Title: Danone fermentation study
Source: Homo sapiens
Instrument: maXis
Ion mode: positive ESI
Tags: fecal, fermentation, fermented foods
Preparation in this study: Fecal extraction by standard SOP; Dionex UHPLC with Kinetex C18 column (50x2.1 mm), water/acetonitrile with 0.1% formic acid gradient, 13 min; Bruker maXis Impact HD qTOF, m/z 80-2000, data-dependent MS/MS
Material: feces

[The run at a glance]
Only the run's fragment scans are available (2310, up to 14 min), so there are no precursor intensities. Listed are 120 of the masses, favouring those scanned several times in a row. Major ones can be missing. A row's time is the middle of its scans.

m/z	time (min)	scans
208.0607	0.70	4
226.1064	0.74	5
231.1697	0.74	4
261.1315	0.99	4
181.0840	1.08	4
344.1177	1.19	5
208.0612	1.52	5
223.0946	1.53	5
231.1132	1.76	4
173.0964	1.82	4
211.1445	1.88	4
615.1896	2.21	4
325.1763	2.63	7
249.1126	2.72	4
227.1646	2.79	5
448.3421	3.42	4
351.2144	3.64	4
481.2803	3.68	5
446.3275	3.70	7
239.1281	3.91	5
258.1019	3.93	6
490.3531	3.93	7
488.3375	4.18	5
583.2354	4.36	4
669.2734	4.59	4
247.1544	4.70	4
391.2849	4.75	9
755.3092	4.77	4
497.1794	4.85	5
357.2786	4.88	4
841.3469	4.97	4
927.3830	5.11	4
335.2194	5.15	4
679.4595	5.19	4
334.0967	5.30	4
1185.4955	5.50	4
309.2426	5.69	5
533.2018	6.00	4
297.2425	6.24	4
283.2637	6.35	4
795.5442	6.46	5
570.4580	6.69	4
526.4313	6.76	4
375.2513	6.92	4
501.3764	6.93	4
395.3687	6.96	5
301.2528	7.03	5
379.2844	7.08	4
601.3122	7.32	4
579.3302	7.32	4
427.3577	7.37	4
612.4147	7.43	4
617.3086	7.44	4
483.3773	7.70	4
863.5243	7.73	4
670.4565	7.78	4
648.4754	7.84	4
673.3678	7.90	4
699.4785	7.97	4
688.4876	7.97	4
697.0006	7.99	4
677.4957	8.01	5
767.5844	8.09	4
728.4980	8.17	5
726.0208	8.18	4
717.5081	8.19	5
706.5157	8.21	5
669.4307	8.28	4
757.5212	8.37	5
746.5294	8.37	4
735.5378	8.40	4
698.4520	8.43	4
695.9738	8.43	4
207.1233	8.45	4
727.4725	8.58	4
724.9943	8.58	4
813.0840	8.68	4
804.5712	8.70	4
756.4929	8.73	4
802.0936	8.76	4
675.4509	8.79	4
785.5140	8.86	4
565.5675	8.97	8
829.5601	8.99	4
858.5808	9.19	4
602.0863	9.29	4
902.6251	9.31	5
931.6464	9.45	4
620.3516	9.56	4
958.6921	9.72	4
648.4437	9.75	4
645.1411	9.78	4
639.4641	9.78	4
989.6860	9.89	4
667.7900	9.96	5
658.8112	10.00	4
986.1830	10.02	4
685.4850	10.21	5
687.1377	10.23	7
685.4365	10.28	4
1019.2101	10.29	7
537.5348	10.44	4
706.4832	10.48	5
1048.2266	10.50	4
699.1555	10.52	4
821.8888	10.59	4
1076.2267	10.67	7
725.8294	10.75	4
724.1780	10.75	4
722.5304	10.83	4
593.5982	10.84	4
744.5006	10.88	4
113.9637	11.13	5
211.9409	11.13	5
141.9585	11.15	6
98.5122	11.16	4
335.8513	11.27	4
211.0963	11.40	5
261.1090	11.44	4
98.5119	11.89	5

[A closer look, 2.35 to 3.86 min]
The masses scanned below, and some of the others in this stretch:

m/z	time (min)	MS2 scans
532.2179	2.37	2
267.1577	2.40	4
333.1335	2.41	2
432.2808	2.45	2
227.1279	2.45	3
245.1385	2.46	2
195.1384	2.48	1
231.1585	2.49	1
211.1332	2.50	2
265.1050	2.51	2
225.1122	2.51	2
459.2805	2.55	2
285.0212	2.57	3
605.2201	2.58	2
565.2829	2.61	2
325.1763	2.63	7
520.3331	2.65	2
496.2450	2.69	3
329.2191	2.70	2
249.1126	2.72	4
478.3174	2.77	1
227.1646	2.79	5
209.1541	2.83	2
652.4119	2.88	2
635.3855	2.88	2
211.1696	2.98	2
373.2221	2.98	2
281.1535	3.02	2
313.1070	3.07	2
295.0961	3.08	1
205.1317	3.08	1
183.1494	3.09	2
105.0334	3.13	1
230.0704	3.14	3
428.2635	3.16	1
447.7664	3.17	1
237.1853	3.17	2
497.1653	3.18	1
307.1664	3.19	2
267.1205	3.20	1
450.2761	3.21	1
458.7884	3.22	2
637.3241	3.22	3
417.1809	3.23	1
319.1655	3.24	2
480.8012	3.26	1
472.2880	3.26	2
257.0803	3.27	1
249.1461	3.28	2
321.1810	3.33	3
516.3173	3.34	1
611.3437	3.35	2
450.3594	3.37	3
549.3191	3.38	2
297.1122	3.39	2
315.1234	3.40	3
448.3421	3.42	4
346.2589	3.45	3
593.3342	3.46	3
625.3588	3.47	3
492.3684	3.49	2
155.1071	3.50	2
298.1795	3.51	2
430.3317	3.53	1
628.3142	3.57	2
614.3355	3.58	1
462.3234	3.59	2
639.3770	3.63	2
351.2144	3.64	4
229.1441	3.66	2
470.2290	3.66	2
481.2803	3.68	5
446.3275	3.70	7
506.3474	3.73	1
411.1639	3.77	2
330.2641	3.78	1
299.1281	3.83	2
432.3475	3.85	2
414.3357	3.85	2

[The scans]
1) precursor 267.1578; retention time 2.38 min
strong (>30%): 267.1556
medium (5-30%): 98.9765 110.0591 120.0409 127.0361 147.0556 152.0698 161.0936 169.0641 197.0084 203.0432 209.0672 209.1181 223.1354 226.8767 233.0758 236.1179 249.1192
Tentative composition C13H24NaO4+. This scan alone may not settle the call.

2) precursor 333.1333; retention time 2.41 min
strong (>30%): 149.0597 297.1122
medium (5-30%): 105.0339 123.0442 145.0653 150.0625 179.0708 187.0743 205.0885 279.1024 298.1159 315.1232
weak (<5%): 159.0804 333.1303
Composition C18H21O6+; not identified further. Estimated probability 1.00.
Annotated peaks:
  105.0339 C7H5O+
  123.0442 C7H7O2+
  145.0653 C10H9O+
  149.0597 C9H9O2+
  179.0708 C10H11O3+
  279.1024 C18H15O3+ loss of 3 H2O
  297.1122 C18H17O4+ loss of 2 H2O
  315.1232 C18H19O5+ loss of H2O
  333.1303 precursor

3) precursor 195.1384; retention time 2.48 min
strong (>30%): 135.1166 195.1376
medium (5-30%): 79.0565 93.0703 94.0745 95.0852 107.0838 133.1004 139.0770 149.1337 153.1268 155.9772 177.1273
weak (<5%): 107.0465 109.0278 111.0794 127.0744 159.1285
Composition C12H19O2+; not identified further. This scan alone may not settle the call. Estimated probability 0.98.
Ranked candidates for C12H18O2 [M+H]+:
  C=C(C)C1CC=C(C)C(OC(C)=O)C1 (42%)
  (4-prop-1-en-2-ylcyclohexen-1-yl)methyl acetate, C=C(C)C1CC=C(COC(C)=O)CC1 (7%)
  Menthadienyl acetate, C=C(C)C1CCC(=C)C(OC(C)=O)C1 (3%)
  not listed (48%)
Annotated peaks:
  93.0703 C7H9+
  95.0852 C7H11+
  109.0278 C6H5O2+ loss of C6H14
  133.1004 C10H13+ loss of C2H6O2
  135.1166 C10H15+ loss of C2H4O2
  153.1268 C10H17O+ loss of C2H2O
  177.1273 C12H17O+ loss of H2O
  195.1376 precursor

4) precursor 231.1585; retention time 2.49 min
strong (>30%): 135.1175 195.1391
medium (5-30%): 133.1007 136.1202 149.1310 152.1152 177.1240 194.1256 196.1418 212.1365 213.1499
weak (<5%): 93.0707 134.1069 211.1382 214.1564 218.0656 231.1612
Composition C12H23O4+; not identified further. This ion alone may not settle the call. Estimated probability 0.91.
Annotated peaks:
  93.0707 C7H9+
  133.1007 C10H13+
  135.1175 C10H15+
  195.1391 C12H19O2+ loss of 2 H2O
  231.1612 precursor

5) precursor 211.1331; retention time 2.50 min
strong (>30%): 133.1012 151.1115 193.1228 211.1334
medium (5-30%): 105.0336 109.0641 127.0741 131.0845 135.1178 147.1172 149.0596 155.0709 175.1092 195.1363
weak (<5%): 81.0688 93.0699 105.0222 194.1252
C12H18O3, [M+H]+: Jasmonic acid or an isomer (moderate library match). CCC=CCC1C(=O)CCC1CC(=O)O. Compound class: Fatty Acyls.
Annotated peaks:
  93.0699 C7H9+
  109.0641 C7H9O+
  133.1012 C10H13+ loss of C2H6O3
  147.1172 C11H15+ loss of CH2O2 + H2O
  151.1115 C10H15O+ loss of C2H4O2
  155.0709 C8H11O3+ loss of C4H8
  193.1228 C12H17O2+ loss of H2O
  211.1334 precursor

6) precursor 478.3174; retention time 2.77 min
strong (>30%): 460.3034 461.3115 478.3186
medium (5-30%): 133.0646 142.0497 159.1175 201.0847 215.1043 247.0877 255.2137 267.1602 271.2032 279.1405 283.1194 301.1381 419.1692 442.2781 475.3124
Tentative composition C27H44NO6+.

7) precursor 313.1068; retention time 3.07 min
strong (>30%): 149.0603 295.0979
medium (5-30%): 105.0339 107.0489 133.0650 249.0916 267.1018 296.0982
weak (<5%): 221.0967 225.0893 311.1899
C18H17O5+; most likely C18H16O5 as [M+H]+. No structure assigned. Estimated probability 0.95.
Annotated peaks:
  105.0339 C7H5O+
  107.0489 C7H7O+
  133.0650 C9H9O+
  149.0603 C9H9O2+
  249.0916 C17H13O2+ loss of CH2O2 + H2O
  267.1018 C17H15O3+ loss of CH2O2

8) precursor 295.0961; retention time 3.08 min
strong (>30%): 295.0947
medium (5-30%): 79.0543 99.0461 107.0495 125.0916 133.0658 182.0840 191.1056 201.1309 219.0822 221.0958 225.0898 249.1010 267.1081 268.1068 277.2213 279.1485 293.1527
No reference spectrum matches. No formula scored well. Losses from the precursor: C2H2O3 to 221.0958. Small ions: 107.0495 C7H7O+, 79.0543 C6H7+.

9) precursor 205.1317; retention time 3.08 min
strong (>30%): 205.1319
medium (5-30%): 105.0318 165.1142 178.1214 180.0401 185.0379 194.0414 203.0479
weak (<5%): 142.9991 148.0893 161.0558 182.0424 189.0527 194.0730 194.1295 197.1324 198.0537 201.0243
Composition C10H18N2NaO+; not identified further. This scan alone may not settle the call.

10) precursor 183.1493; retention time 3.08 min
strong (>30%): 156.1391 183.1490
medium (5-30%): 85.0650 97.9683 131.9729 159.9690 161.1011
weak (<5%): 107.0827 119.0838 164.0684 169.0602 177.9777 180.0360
C10H19N2O+; most likely C10H18N2O as [M+H]+. No structure assigned. This scan alone may not settle the call. Estimated probability 0.86.
Annotated peaks:
  85.0650 C5H9O+ loss of C5H10N2
  156.1391 C9H18NO+ loss of HCN
  183.1490 precursor

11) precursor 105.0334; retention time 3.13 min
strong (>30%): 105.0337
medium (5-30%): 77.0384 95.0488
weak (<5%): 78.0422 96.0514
Composition C7H5O+; not identified further. This scan alone may not settle the call.

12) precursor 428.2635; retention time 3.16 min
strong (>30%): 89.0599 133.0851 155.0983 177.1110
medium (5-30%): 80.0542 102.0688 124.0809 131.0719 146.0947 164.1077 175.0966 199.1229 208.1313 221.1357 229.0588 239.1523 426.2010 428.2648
Tentative composition C22H38NO7+. This scan alone may not settle the call.

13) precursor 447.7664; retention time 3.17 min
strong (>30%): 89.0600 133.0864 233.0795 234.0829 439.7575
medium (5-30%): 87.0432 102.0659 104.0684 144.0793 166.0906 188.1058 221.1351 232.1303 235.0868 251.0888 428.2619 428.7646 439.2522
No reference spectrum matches. No formula scored well. Small ions: 133.0864 C6H13O3+, 102.0659 C3H8N3O+, 89.0600 C4H9O2+.

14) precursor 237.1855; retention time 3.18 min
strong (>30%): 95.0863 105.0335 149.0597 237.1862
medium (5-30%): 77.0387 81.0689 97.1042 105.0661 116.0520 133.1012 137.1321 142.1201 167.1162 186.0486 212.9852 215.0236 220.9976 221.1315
Composition C15H25O2+; not identified further.

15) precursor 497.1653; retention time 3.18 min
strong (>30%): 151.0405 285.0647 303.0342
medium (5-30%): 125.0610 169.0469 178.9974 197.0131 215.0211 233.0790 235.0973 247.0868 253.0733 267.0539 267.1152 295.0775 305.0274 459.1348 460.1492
Composition C23H29O12+; not identified further. This scan alone may not settle the call. Some main peaks are unassigned, so the spectrum may be mixed.

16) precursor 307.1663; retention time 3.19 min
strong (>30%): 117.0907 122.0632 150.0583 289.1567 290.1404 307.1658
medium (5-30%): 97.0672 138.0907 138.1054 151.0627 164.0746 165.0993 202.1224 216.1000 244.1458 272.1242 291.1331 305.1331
Tentative composition C16H23N2O4+. This scan alone may not settle the call.

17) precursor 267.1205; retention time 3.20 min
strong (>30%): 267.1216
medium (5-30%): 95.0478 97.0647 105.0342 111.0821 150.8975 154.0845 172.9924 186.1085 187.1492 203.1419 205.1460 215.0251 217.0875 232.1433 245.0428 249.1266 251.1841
Tentative composition C12H20NaO5+. This scan alone may not settle the call.

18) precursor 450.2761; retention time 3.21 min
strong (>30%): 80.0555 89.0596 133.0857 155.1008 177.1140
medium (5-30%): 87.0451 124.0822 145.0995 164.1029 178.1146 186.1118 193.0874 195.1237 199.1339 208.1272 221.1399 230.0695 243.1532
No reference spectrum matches. No formula scored well. Small ions: 133.0857 C6H13O3+, 89.0596 C4H9O2+.

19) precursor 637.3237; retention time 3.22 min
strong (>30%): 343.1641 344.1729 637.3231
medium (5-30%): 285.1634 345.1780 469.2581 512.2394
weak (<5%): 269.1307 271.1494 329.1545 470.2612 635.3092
C34H45N4O8+; most likely C17H22N2O4 as [2M+H]+. No structure assigned. This ion alone may not settle the call. Estimated probability 0.77.
Annotated peaks:
  285.1634 C22H21+
  329.1545 C23H21O2+
  344.1729 C19H24N2O4+•
  469.2581 C28H37O6+
  512.2394 C27H34N3O7+
  637.3231 precursor

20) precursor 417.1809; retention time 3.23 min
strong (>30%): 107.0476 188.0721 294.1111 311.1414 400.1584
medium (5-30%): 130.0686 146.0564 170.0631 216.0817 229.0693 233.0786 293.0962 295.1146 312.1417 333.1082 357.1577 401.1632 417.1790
Composition C25H25N2O4+; not identified further. This scan alone may not settle the call.

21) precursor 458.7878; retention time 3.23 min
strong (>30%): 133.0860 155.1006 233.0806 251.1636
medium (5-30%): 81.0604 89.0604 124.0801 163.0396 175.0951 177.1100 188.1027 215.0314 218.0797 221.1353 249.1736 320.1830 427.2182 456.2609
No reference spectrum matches. No formula scored well. Small ions: 133.0860 C6H13O3+.

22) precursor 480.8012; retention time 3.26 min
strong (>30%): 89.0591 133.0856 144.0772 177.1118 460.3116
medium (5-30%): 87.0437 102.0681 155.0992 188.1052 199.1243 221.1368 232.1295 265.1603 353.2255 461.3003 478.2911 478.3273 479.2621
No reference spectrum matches. No formula scored well. Small ions: 144.0772 C5H10N3O2+, 133.0856 C6H13O3+, 87.0437 C4H7O2+.

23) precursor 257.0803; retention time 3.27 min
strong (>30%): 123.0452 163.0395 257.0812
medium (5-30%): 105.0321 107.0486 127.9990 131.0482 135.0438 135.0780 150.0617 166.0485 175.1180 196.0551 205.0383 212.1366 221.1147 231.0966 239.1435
Composition C15H13O4+; not identified further. This scan alone may not settle the call.

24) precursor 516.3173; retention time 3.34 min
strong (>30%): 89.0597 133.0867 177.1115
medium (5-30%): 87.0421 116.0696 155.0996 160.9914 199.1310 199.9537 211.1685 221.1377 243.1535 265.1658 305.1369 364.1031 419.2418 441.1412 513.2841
Composition C26H46NO9+; not identified further. Estimated probability 0.91.
Annotated peaks:
  89.0597 C4H9O2+
  133.0867 C6H13O3+
  177.1115 C8H17O4+
  211.1685 C13H23O2+
  221.1377 C10H21O5+
  265.1658 C12H25O6+

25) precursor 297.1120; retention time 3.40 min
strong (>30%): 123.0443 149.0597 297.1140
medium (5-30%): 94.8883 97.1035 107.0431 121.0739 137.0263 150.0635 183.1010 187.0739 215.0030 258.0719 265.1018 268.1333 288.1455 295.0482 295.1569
Composition C18H17O4+; not identified further. This scan alone may not settle the call.

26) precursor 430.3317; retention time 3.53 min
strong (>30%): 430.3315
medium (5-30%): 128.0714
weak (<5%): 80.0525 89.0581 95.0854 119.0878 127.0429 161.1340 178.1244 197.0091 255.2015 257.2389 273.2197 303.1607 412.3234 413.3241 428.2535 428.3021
Composition C27H44NO3+; not identified further. Estimated probability 0.98.
Annotated peaks:
  95.0854 C7H11+
  128.0714 C6H10NO2+
  430.3315 precursor

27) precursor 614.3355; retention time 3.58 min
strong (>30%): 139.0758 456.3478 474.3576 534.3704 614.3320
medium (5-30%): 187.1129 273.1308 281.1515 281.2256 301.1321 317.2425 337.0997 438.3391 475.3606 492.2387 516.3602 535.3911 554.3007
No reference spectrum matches. No formula scored well. Losses from the precursor: HPO3 to 534.3704. Small ions: 139.0758 C8H11O2+.

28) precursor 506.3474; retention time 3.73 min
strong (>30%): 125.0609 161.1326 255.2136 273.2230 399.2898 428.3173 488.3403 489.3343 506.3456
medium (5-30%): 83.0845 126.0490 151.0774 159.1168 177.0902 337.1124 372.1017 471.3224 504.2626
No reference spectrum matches. No formula scored well. Small ions: 161.1326 C12H17+, 159.1168 C12H15+.

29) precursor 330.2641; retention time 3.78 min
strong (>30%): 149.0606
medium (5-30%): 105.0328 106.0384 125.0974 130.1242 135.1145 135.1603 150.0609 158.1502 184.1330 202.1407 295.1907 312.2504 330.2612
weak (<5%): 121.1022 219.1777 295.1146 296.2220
Composition C18H36NO4+; not identified further. Estimated probability 0.99.
Annotated peaks:
  105.0328 C7H5O+
  121.1022 C9H13+
  149.0606 C9H9O2+
  184.1330 C10H18NO2+
  330.2612 precursor

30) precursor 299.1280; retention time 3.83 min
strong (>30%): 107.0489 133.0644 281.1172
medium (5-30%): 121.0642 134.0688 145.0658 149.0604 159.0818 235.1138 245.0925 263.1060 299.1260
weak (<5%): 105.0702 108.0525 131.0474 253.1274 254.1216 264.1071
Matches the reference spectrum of Enterolactone. Formula C18H18O4, ion [M+H]+, structure c1ccc(O)cc1CC1COC(=O)C1Cc1cccc(O)c1.
Annotated peaks:
  107.0489 C7H7O+ from *Cc1cccc(O)c1
  121.0642 C8H9O+
  133.0644 C9H9O+
  145.0658 C10H9O+
  149.0604 C9H9O2+
  263.1060 C18H15O2+ loss of 2 H2O
  281.1172 C18H17O3+ loss of H2O
  299.1260 precursor

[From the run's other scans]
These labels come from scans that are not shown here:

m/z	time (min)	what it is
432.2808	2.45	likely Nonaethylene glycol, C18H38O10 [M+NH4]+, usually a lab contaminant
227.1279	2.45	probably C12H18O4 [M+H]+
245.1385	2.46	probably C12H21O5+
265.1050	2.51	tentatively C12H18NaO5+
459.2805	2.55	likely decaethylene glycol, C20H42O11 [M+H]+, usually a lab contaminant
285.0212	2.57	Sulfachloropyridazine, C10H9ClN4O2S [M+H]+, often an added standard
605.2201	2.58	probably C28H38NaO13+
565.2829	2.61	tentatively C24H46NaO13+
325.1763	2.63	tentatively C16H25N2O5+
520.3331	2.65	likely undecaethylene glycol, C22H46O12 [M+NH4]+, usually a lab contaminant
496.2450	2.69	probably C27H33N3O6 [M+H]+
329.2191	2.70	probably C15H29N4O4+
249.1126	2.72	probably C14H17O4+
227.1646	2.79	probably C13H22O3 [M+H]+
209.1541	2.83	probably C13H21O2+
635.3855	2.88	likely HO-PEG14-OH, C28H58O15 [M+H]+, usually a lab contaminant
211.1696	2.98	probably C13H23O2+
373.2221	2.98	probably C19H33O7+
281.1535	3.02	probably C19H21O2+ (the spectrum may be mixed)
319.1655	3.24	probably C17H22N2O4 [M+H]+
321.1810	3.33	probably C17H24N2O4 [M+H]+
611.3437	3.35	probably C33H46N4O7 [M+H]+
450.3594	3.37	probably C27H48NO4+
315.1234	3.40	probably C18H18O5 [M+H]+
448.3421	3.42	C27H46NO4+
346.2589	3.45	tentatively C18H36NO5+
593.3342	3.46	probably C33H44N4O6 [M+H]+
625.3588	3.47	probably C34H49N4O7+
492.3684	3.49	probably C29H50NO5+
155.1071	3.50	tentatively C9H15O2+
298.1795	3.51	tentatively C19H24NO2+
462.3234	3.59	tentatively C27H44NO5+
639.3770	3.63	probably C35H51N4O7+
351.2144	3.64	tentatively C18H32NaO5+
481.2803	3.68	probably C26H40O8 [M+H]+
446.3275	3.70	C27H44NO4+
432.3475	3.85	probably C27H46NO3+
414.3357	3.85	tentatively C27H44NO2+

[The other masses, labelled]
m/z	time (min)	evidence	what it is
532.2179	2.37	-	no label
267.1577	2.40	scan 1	tentatively C13H24NaO4+
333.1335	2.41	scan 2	C18H21O6+
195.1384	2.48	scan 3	probably C12H19O2+
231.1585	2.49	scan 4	probably C12H23O4+
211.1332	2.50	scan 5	tentatively Jasmonic acid or an isomer, C12H18O3 [M+H]+
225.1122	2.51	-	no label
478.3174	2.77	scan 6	tentatively C27H44NO6+
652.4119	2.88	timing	probably [M+NH4]+ of the molecule that gives 635.3855 (likely HO-PEG14-OH), usually a lab contaminant
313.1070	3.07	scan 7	probably C18H16O5 [M+H]+
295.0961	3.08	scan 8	no label
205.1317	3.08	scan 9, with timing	probably [M+Na]+ of the molecule that gives 183.1494 (C10H18N2O)
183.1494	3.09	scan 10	probably C10H18N2O [M+H]+
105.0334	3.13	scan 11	probably C7H5O+
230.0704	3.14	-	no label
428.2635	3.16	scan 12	tentatively C22H38NO7+
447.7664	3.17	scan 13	no label
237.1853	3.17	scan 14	probably C15H25O2+
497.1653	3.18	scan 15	probably C23H29O12+ (the spectrum may be mixed)
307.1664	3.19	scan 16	tentatively C16H23N2O4+
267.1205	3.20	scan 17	tentatively C12H20NaO5+
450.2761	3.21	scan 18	no label
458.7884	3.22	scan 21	no label
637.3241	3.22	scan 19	probably C17H22N2O4 [2M+H]+
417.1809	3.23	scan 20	probably C25H25N2O4+
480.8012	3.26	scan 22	no label
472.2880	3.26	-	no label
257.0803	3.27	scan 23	probably C15H13O4+
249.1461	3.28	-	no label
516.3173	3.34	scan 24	C26H46NO9+
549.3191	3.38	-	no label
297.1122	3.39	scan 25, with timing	probably [M+H-H2O]+ of the molecule that gives 315.1234 (C18H18O5)
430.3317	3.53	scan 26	C27H44NO3+
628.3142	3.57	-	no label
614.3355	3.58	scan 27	no label
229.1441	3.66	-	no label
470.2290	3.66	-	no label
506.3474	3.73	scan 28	no label
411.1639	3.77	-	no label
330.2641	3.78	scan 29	C18H36NO4+
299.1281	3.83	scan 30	putatively Enterolactone, C18H18O4 [M+H]+

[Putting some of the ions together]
- At 2.88 min, 2 masses probably come from one molecule, likely HO-PEG14-OH (C28H58O15), usually a lab contaminant: 635.3855 [M+H]+ and 652.4119 [M+NH4]+.
- At 3.09 min, 2 masses probably come from one molecule, C10H18N2O: 183.1494 [M+H]+ and 205.1317 [M+Na]+.
- At 3.40 min, 2 masses probably come from one molecule, C18H18O5: 315.1234 [M+H]+ and 297.1122 [M+H-H2O]+.